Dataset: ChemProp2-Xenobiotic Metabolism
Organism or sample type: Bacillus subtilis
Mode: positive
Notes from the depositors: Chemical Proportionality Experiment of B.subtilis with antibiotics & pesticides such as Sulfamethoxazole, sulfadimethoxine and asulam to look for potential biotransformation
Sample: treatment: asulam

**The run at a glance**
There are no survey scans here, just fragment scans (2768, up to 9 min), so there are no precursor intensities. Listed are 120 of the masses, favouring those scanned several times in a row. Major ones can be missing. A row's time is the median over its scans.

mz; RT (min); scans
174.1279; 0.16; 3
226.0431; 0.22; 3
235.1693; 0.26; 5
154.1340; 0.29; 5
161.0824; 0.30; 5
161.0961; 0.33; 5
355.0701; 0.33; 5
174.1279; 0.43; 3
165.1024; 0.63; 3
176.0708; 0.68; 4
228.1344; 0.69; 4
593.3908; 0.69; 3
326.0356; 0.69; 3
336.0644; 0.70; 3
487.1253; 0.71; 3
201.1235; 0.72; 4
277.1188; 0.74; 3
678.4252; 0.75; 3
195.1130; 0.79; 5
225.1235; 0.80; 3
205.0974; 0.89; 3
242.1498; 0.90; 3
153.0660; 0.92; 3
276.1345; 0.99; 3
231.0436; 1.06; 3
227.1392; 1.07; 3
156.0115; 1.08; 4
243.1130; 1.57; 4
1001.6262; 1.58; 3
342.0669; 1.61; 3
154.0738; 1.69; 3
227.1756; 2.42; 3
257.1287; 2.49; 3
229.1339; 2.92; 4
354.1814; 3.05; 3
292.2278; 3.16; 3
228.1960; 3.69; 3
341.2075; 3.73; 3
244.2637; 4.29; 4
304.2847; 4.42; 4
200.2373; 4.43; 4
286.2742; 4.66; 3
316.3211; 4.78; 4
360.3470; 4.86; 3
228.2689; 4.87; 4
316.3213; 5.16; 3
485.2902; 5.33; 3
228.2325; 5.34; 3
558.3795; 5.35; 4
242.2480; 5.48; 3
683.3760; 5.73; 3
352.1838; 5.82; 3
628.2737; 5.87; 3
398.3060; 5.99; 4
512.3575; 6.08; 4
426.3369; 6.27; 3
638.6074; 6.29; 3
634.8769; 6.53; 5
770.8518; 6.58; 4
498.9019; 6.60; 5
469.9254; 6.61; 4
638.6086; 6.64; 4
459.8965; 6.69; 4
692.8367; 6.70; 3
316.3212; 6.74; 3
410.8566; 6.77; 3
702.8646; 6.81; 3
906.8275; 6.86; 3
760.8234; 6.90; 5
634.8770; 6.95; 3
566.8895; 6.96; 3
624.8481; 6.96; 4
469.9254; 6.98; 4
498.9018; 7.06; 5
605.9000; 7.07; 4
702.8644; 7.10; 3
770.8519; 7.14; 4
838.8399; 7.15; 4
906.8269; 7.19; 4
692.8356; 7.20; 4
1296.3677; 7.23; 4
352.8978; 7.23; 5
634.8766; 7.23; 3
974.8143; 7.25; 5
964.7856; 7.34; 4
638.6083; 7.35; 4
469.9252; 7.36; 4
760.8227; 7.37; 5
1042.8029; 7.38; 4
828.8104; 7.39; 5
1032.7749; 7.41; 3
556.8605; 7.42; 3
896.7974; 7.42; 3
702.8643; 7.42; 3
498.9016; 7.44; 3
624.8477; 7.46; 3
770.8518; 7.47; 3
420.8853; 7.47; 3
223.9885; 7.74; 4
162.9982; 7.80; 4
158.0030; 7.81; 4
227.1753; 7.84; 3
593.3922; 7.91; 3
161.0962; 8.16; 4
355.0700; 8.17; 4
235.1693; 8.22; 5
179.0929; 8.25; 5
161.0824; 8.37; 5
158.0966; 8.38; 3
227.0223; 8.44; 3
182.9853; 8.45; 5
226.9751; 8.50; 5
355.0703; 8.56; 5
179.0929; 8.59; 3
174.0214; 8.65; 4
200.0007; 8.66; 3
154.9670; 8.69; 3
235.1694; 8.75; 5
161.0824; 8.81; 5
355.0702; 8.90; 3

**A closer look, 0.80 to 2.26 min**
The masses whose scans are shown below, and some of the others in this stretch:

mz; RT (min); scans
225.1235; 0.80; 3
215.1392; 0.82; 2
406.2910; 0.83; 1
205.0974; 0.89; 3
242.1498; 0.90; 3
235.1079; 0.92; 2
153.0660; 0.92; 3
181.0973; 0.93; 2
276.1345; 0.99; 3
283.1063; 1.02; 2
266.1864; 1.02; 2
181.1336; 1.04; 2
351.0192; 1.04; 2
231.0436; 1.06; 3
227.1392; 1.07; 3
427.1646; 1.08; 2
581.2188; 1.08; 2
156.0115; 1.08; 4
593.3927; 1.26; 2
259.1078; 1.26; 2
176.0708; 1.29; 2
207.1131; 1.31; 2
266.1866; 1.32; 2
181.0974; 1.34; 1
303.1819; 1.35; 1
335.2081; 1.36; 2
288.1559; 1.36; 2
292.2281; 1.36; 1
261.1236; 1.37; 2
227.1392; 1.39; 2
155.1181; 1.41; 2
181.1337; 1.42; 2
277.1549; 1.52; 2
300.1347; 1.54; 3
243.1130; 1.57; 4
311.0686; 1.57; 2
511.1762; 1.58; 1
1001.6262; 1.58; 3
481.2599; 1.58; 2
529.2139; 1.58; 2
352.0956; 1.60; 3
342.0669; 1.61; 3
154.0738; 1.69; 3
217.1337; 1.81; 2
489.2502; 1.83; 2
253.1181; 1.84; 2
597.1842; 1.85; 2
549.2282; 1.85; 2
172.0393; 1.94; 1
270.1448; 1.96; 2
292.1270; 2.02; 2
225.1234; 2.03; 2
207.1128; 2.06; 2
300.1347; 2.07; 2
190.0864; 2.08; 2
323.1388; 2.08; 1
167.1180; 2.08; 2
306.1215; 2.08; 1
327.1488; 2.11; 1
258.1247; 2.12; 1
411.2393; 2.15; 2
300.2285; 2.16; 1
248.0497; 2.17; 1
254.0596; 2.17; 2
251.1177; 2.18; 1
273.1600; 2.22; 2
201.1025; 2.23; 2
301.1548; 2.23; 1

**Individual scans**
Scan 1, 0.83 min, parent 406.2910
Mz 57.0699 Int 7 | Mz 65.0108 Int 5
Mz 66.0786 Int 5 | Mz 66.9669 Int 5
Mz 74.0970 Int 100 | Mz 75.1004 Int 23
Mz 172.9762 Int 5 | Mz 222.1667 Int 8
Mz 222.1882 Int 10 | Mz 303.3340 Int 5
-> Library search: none. Formula: undetermined. By mass alone: 74.0970 C4H12N+, 57.0699 C4H9+.

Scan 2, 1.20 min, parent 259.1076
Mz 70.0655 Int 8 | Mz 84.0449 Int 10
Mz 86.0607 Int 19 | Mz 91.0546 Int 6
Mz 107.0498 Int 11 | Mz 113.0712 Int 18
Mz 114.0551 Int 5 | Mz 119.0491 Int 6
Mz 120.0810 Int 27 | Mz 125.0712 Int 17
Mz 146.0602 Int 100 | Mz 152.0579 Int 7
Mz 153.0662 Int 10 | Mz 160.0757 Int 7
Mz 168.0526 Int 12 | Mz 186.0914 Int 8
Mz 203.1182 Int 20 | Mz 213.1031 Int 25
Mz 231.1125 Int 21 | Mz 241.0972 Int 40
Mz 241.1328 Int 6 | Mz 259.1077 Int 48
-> Ion formula C14H15N2O3+; adduct and structure open. Confidence 1.00.
Annotated peaks: 70.0655 = C4H8N+; 84.0449 = C4H6NO+; 86.0607 = C4H8NO+; 91.0546 = C7H7+; 107.0498 = C7H7O+; 113.0712 = C5H9N2O+; 114.0551 = C5H8NO2+; 119.0491 = C8H7O+; 120.0810 = C8H10N+; 125.0712 = C6H9N2O+; 146.0602 = C9H8NO+; 153.0662 = C7H9N2O2+; 160.0757 = C10H10NO+ (loss of C4H5NO2); 168.0526 = C7H8N2O3+•; 186.0914 = C12H12NO+ (loss of C2H3NO2); 203.1182 = C12H15N2O+ (loss of C2O2); 213.1031 = C13H13N2O+ (loss of CH2O2); 231.1125 = C13H15N2O2+ (loss of CO); 241.0972 = C14H13N2O2+ (loss of H2O); 259.1077 = C14H15N2O3+ (precursor)

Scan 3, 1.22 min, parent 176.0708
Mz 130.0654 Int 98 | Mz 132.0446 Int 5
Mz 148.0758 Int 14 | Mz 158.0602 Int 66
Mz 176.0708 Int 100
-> Ion C10H10NO2+, likely [M+H]+ of C10H9NO2; structure open. Confidence 0.95.
Annotated peaks: 130.0654 = C9H8N+ (loss of CH2O2); 132.0446 = C8H6NO+ (loss of C2H4O); 148.0758 = C9H10NO+ (loss of CO); 158.0602 = C10H8NO+ (loss of H2O); 176.0708 = C10H10NO2+ (precursor)

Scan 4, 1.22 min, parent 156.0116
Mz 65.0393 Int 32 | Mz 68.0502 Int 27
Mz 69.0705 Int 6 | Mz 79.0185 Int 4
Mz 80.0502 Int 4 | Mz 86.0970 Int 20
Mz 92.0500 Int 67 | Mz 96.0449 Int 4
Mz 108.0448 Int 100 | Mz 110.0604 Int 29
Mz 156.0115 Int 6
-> Ion formula C6H6NO2S+; adduct and structure open. Confidence 1.00. Likely class: Benzene and substituted derivatives. May be an in-source fragment.
Annotated peaks: 65.0393 = C5H5+ (loss of CHNO2S); 68.0502 = C4H6N+ (loss of C2O2S); 92.0500 = C6H6N+ (loss of O2S); 108.0448 = C6H6NO+ (loss of OS); 156.0115 = C6H6NO2S+ (precursor)

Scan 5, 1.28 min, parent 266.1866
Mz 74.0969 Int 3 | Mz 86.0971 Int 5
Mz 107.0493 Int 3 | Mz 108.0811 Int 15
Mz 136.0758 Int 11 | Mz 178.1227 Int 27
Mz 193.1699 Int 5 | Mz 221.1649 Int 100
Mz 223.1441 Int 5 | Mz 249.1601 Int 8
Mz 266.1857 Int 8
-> Ion formula probably C14H24N3O2+. Confidence 0.82.
Annotated peaks: 86.0971 = C5H12N+; 108.0811 = C7H10N+; 136.0758 = C8H10NO+; 178.1227 = C11H16NO+ (loss of C3H8N2O); 193.1699 = C12H21N2+ (loss of C2H3NO2); 221.1649 = C13H21N2O+ (loss of CH3NO); 223.1441 = C12H19N2O2+ (loss of C2H5N); 249.1601 = C14H21N2O2+ (loss of NH3); 266.1857 = C14H24N3O2+ (precursor)

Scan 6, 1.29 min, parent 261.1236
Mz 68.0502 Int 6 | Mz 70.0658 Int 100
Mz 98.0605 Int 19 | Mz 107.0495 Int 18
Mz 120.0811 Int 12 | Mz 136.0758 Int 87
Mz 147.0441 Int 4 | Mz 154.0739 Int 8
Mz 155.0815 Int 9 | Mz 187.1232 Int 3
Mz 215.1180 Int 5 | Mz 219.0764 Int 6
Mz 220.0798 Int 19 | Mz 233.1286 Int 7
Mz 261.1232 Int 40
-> Level 2: cyclo(tyrosyl-prolyl) | C14H16N2O3 | [M+H]+ | O=C1C(Cc2ccc(O)cc2)N=C(O)C2CCCN12.
Annotated peaks: 70.0658 = C4H8N+ pyrrolinium (proline/pyrrolidine immonium); 98.0605 = C5H8NO+; 107.0495 = C7H7O+ hydroxybenzyl; 136.0758 = C8H10NO+ tyrosine immonium; 147.0441 = C9H7O2+; 155.0815 = C7H11N2O2+ (piece *C1N=C(O)C2CCCN2C1=O); 233.1286 = C13H17N2O2+ (loss of CO); 261.1232 = C14H17N2O3+ (precursor)

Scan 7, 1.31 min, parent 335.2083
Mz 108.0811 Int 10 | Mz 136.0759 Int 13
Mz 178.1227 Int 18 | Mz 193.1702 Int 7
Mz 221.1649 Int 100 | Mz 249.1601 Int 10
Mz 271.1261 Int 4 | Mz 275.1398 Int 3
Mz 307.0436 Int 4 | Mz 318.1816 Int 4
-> Ion formula probably C17H27N4O3+. Confidence 0.76.
Annotated peaks: 108.0811 = C7H10N+; 136.0759 = C8H10NO+; 178.1227 = C11H16NO+; 193.1702 = C12H21N2+; 221.1649 = C13H21N2O+; 249.1601 = C14H21N2O2+ (loss of C3H6N2O); 318.1816 = C17H24N3O3+ (loss of NH3)

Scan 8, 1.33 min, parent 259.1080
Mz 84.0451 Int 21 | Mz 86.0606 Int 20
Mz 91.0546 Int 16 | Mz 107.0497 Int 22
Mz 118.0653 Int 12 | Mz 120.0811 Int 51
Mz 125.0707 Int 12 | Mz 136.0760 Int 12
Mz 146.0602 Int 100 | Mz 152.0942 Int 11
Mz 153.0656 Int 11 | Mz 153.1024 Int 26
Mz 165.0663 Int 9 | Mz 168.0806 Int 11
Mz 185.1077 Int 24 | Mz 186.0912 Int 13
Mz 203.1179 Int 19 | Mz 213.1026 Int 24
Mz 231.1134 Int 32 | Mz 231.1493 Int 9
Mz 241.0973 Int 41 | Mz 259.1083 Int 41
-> Ion formula C14H15N2O3+; adduct and structure open. Confidence 1.00.
Annotated peaks: 84.0451 = C4H6NO+; 86.0606 = C4H8NO+; 91.0546 = C7H7+; 107.0497 = C7H7O+; 118.0653 = C8H8N+; 120.0811 = C8H10N+; 125.0707 = C6H9N2O+; 136.0760 = C8H10NO+; 146.0602 = C9H8NO+; 152.0942 = C8H12N2O+•; 153.0656 = C7H9N2O2+; 165.0663 = C8H9N2O2+ (loss of C6H6O); 168.0806 = C12H10N+ (loss of C2H5NO3); 185.1077 = C12H13N2+ (loss of C2H2O3); 186.0912 = C12H12NO+ (loss of C2H3NO2); 203.1179 = C12H15N2O+ (loss of C2O2); 213.1026 = C13H13N2O+ (loss of CH2O2); 231.1134 = C13H15N2O2+ (loss of CO); 241.0973 = C14H13N2O2+ (loss of H2O); 259.1083 = C14H15N2O3+ (precursor)

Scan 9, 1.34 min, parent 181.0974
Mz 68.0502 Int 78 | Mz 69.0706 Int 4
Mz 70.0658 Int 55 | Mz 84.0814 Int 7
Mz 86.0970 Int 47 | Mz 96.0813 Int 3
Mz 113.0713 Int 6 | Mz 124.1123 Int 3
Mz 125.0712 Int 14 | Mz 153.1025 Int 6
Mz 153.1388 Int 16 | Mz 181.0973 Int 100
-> Ion formula C9H13N2O2+; adduct and structure open. Confidence 0.97.
Annotated peaks: 68.0502 = C4H6N+; 69.0706 = C5H9+; 70.0658 = C4H8N+; 84.0814 = C5H10N+ (loss of C4H3NO2); 96.0813 = C6H10N+ (loss of C3H3NO2); 113.0713 = C5H9N2O+ (loss of C4H4O); 125.0712 = C6H9N2O+ (loss of C3H4O); 153.1025 = C8H13N2O+ (loss of CO); 181.0973 = C9H13N2O2+ (precursor)

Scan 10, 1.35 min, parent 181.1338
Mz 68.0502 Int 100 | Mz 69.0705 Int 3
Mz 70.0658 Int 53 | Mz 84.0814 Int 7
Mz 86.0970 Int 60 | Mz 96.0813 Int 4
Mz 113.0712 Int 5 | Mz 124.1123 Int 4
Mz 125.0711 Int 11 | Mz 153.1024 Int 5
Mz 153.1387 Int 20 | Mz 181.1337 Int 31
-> Ion formula C10H17N2O+; adduct and structure open. Confidence 0.97.
Annotated peaks: 68.0502 = C4H6N+; 70.0658 = C4H8N+; 84.0814 = C5H10N+ (loss of C5H7NO); 86.0970 = C5H12N+ (loss of C5H5NO); 113.0712 = C5H9N2O+ (loss of C5H8); 124.1123 = C8H14N+ (loss of C2H3NO); 125.0711 = C6H9N2O+ (loss of C4H8); 153.1024 = C8H13N2O+ (loss of C2H4); 153.1387 = C9H17N2+ (loss of CO); 181.1337 = C10H17N2O+ (precursor)

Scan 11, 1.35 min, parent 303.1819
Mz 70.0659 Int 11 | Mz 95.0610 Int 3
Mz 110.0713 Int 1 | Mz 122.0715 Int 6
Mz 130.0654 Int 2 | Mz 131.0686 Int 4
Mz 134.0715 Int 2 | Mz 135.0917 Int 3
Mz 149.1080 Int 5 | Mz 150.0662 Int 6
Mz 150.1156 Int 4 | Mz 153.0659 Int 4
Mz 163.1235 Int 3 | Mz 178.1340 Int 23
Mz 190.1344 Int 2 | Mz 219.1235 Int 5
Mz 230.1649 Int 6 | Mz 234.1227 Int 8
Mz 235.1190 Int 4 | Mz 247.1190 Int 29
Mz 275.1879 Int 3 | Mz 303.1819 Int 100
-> Ion C16H23N4O2+, likely [M+H]+ of C16H22N4O2; structure open. Confidence 0.99. Likely class: Carboxylic acids and derivatives.
Annotated peaks: 70.0659 = C4H8N+; 95.0610 = C5H7N2+; 110.0713 = C5H8N3+; 122.0715 = C6H8N3+; 130.0654 = C9H8N+; 134.0715 = C7H8N3+; 135.0917 = C8H11N2+; 149.1080 = C9H13N2+; 150.0662 = C7H8N3O+; 150.1156 = C9H14N2+•; 153.0659 = C7H9N2O2+; 163.1235 = C10H15N2+; 178.1340 = C10H16N3+; 190.1344 = C11H16N3+; 230.1649 = C14H20N3+ (loss of C2H3NO2); 235.1190 = C11H15N4O2+ (loss of C5H8); 247.1190 = C12H15N4O2+ (loss of C4H8); 275.1879 = C15H23N4O+ (loss of CO); 303.1819 = C16H23N4O2+ (precursor)
Ranked candidates for C16H22N4O2 [M+H]+: C=CC(C)(C)c1[nH]cnc1CC1NC(=O)C2CCCN2C1=O (in silico) 7%; CC(C)=CCc1ncc(CC2N=C(O)C3CCCN3C2=O)[nH]1 (in silico) 7%; Viridamine, CC(C)=CCc1ncc(C=C2N=C(O)C(C(C)C)N=C2O)[nH]1 6%; not listed 80%

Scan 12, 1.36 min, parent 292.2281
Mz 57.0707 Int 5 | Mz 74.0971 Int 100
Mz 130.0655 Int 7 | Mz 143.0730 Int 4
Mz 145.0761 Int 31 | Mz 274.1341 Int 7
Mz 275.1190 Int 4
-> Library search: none. Formula: undetermined.

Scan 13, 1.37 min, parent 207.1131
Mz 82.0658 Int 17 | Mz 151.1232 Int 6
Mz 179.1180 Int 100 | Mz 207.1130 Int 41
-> Ion formula C11H15N2O2+; adduct and structure open. Confidence 0.99.
Annotated peaks: 82.0658 = C5H8N+; 151.1232 = C9H15N2+ (loss of C2O2); 179.1180 = C10H15N2O+ (loss of CO); 207.1130 = C11H15N2O2+ (precursor)
Ranked candidates for C11H16N2O3 [M+H-H2O]+: O=C(O)C1CCCN1C(=O)C1=NCCCC1 (in silico) 13%; not listed 87%

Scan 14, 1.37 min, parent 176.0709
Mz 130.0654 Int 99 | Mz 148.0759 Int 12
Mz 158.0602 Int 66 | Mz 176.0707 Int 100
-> Ion C10H10NO2+, likely [M+H]+ of C10H9NO2; structure open. Confidence 0.95.
Annotated peaks: 130.0654 = C9H8N+ (loss of CH2O2); 148.0759 = C9H10NO+ (loss of CO); 158.0602 = C10H8NO+ (loss of H2O); 176.0707 = C10H10NO2+ (precursor)

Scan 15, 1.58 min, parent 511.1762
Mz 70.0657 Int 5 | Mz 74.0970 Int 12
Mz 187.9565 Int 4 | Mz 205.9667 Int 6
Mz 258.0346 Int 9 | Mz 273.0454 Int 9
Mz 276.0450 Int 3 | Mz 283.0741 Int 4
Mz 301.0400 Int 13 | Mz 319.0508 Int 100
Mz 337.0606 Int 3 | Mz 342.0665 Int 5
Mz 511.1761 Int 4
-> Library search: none. Formula: undetermined. By mass alone: 74.0970 C4H12N+.

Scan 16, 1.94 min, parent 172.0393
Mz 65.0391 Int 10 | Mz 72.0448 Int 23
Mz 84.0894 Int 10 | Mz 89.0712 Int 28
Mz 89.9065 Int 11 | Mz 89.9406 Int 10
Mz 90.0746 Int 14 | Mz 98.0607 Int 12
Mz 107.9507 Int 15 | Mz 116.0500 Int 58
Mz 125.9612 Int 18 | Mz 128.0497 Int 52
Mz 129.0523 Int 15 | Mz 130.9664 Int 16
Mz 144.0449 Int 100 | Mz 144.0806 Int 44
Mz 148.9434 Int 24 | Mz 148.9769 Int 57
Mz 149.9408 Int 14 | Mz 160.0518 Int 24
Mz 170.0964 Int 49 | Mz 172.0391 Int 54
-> Ion formula C10H6NO2+; adduct and structure open.

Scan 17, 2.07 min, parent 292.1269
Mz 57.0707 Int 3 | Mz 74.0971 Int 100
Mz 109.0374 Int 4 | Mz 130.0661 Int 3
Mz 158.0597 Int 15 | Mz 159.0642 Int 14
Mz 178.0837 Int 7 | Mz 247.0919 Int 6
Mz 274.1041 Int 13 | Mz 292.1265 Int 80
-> Ion formula probably C12H19N3NaO4+. Confidence 0.66.
Annotated peaks: 74.0971 = C4H12N+; 158.0597 = C10H8NO+; 178.0837 = C8H13NNaO2+; 292.1265 = C12H19N3NaO4+ (precursor)
Ranked candidates for C12H19N3O4 [M+Na]+: NC(=O)CC(N)C(=O)N1CC2CCCC2C1C(=O)O 19%; not listed 81%

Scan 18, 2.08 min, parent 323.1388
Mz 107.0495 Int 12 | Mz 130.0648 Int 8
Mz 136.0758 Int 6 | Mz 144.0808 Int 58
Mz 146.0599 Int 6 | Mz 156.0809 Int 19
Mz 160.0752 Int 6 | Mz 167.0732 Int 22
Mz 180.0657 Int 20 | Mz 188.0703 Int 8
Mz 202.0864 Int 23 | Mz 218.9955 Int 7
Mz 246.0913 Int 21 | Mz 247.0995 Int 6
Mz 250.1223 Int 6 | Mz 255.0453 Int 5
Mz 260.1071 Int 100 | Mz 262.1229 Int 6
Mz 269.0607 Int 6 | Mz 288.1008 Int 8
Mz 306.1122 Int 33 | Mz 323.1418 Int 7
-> Ion C19H19N2O3+, likely [M+H]+ of C19H18N2O3; structure open. Confidence 0.87.
Annotated peaks: 107.0495 = C7H7O+; 130.0648 = C9H8N+; 136.0758 = C8H10NO+; 144.0808 = C10H10N+; 146.0599 = C9H8NO+; 156.0809 = C11H10N+; 160.0752 = C10H10NO+; 167.0732 = C12H9N+•; 180.0657 = C9H10NO3+; 188.0703 = C11H10NO2+; 202.0864 = C12H12NO2+; 246.0913 = C17H12NO+ (loss of C2H7NO2); 250.1223 = C17H16NO+ (loss of C2H3NO2); 260.1071 = C18H14NO+ (loss of CH5NO2); 262.1229 = C18H16NO+ (loss of CH3NO2); 306.1122 = C19H16NO3+ (loss of NH3); 323.1418 = C19H19N2O3+ (precursor)

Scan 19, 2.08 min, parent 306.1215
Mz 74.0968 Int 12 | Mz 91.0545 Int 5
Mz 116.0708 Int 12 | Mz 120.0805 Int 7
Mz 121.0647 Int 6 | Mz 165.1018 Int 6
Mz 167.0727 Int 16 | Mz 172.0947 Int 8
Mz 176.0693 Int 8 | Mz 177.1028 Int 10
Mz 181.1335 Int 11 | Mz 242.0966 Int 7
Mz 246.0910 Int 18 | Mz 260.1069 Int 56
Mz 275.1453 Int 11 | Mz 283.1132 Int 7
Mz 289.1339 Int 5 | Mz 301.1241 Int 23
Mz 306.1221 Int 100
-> Ion formula C16H17N3NaO2+; adduct and structure open. Another ion of the same compound would help confirm this.

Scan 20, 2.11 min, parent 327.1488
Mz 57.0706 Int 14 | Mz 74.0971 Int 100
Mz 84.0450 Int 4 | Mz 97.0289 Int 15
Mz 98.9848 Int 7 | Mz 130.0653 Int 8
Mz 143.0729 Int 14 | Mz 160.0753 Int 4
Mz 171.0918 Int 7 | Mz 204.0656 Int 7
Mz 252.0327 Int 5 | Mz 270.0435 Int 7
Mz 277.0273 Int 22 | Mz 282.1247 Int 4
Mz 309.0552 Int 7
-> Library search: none. Formula: undetermined. By mass alone: 171.0918 C11H11N2+, 130.0653 C9H8N+, 97.0289 C5H5O2+.

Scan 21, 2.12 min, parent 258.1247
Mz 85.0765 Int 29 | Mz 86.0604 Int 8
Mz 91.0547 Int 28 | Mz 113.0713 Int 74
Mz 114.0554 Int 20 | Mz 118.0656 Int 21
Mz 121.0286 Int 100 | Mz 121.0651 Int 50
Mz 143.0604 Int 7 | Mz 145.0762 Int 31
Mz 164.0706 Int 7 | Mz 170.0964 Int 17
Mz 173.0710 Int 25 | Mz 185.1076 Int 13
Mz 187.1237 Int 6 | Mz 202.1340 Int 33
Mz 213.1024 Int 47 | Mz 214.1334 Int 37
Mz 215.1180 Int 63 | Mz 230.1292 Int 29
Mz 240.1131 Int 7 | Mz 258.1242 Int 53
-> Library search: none. Tentative formulas, best first: C14H16N3O2+, score 0.60. The first would be C14H15N3O2 as [M+H]+. If C14H16N3O2+: assigned product ions: 240.1131 C14H14N3O+, 230.1292 C13H16N3O+, 215.1180 C13H15N2O+, 214.1334 C13H16N3+, 213.1024 C13H13N2O+, 202.1340 C12H16N3+, 187.1237 C12H15N2+, 185.1076 C12H13N2+, 173.0710 C10H9N2O+, 170.0964 C12H12N+, 164.0706 C9H10NO2+, 145.0762 C9H9N2+, 143.0604 C9H7N2+, 121.0651 C8H9O+, 121.0286 C7H5O2+, 118.0656 C8H8N+, 114.0554 C5H8NO2+, 113.0713 C5H9N2O+, 91.0547 C7H7+, 86.0604 C4H8NO+, 85.0765 C4H9N2+. Precursor loses CO to 230.1292, HNCO to 215.1180, CH3NO to 213.1024.

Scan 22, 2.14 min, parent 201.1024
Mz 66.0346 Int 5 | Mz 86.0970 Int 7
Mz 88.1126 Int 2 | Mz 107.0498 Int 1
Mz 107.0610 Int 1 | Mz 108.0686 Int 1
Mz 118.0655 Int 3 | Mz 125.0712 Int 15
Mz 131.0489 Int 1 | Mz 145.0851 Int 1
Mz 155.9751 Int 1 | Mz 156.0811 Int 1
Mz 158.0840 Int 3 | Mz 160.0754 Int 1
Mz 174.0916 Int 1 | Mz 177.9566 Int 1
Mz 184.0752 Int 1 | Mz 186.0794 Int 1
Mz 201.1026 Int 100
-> Ion C12H13N2O+, likely [M+H]+ of C12H12N2O; structure open. Confidence 0.74.
Annotated peaks: 66.0346 = C4H4N+; 107.0498 = C7H7O+ (loss of C5H6N2); 107.0610 = C6H7N2+ (loss of C6H6O); 118.0655 = C8H8N+ (loss of C4H5NO); 125.0712 = C6H9N2O+ (loss of C6H4); 131.0489 = C9H7O+ (loss of C3H6N2); 156.0811 = C11H10N+ (loss of CH3NO); 158.0840 = C10H10N2+•; 160.0754 = C10H10NO+ (loss of C2H3N); 174.0916 = C11H12NO+ (loss of HCN); 184.0752 = C12H10NO+ (loss of NH3); 201.1026 = C12H13N2O+ (precursor)

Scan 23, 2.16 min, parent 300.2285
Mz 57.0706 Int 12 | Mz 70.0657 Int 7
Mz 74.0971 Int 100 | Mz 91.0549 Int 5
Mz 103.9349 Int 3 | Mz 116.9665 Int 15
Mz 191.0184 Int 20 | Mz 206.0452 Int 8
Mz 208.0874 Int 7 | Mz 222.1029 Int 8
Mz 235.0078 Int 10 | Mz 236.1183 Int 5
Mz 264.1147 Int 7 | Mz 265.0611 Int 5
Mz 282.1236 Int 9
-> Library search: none. Tentative formulas, best first: C15H30N3O3+, score 0.09. By mass alone: 74.0971 C4H12N+, 70.0657 C4H8N+.

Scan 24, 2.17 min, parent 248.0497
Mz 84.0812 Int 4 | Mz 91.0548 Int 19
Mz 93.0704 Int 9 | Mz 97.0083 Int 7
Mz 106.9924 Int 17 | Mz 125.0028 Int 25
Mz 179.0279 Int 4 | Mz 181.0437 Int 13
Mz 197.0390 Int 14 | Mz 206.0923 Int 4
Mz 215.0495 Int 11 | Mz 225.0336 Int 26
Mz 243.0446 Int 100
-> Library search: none. Formula: undetermined. By mass alone: 93.0704 C7H9+, 91.0548 C7H7+. Often a marker: 91.0548 (benzyl or tropylium); isomers are possible.

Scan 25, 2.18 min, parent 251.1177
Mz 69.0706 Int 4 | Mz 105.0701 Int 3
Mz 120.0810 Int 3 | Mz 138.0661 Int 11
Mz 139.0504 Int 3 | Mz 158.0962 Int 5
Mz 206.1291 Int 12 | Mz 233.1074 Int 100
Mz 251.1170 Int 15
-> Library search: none. Tentative formulas, best first: C16H15N2O+, score 0.82. The first would be C16H14N2O as [M+H]+. If C16H15N2O+: peaks explained: 233.1074 C16H13N2+, 158.0962 C11H12N+. Precursor loses H2O to 233.1074.

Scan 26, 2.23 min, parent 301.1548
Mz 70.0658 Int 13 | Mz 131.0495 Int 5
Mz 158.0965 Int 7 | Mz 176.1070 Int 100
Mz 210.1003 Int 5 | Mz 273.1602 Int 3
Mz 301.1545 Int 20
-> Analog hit: Prolylyphenylalanine | O=C(O)C(Cc1ccccc1)N=C(O)C1CCCN1 | [M+H-H2O]+ | delta +56.0262 | +C3H4O. That gives C17H21N2O3+. The scaffold is a hypothesis.
Annotated peaks: 70.0658 = C4H8N+; 131.0495 = C9H7O+; 176.1070 = C11H14NO+; 273.1602 = C16H21N2O2+ (loss of CO); 301.1545 = C17H21N2O3+ (precursor)

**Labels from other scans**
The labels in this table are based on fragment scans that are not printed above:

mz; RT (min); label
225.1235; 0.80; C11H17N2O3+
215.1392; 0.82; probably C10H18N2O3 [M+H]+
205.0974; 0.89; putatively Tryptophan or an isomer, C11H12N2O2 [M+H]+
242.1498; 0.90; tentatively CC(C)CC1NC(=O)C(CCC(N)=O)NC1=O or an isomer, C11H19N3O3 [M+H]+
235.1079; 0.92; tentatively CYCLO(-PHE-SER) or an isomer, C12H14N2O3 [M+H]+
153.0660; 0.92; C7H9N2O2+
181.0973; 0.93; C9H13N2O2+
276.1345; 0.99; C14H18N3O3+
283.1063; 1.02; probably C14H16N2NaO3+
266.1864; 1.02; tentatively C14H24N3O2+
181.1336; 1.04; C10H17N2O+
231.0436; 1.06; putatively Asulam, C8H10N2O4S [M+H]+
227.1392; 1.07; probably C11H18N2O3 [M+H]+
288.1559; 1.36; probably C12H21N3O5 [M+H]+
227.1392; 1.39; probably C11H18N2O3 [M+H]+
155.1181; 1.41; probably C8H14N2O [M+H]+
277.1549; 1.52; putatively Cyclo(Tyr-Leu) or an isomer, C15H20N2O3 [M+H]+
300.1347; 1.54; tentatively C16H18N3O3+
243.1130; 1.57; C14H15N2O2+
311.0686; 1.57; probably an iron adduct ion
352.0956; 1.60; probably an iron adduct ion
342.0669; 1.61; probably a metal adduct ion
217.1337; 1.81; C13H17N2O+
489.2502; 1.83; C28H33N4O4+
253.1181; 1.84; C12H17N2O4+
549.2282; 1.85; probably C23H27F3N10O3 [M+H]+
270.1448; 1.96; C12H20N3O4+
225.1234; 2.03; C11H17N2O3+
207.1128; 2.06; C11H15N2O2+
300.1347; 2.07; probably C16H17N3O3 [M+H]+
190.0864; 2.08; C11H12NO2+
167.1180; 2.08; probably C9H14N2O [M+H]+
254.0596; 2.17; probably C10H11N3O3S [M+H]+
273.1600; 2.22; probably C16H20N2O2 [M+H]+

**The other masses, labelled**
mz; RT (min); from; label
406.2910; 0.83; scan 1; unknown
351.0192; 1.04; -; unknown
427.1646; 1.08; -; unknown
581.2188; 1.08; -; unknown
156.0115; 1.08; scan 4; C6H6NO2S+
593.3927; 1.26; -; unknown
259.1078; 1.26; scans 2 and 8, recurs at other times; C14H15N2O3+ (perhaps background, or a peak's tail)
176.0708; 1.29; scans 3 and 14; probably C10H9NO2 [M+H]+
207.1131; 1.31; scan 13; C11H15N2O2+
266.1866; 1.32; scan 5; tentatively C14H24N3O2+
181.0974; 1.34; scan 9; C9H13N2O2+
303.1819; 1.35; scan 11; probably C16H22N4O2 [M+H]+
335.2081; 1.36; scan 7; tentatively C17H27N4O3+
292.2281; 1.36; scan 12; unknown
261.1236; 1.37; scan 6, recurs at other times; putatively cyclo(tyrosyl-prolyl), C14H16N2O3 [M+H]+ (perhaps background, or a peak's tail)
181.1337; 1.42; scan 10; C10H17N2O+
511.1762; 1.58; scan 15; unknown
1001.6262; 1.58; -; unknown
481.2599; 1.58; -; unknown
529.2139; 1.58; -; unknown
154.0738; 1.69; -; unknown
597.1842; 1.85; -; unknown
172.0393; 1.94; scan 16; probably C10H6NO2+
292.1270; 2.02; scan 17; tentatively C12H19N3NaO4+
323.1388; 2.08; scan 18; probably C19H18N2O3 [M+H]+
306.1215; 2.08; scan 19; probably C16H17N3NaO2+
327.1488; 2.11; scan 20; unknown
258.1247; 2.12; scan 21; unknown
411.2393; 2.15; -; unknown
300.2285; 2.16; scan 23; unknown
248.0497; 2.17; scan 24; unknown
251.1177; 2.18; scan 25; unknown
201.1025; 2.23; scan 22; probably C12H12N2O [M+H]+
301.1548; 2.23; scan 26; C17H21N2O3+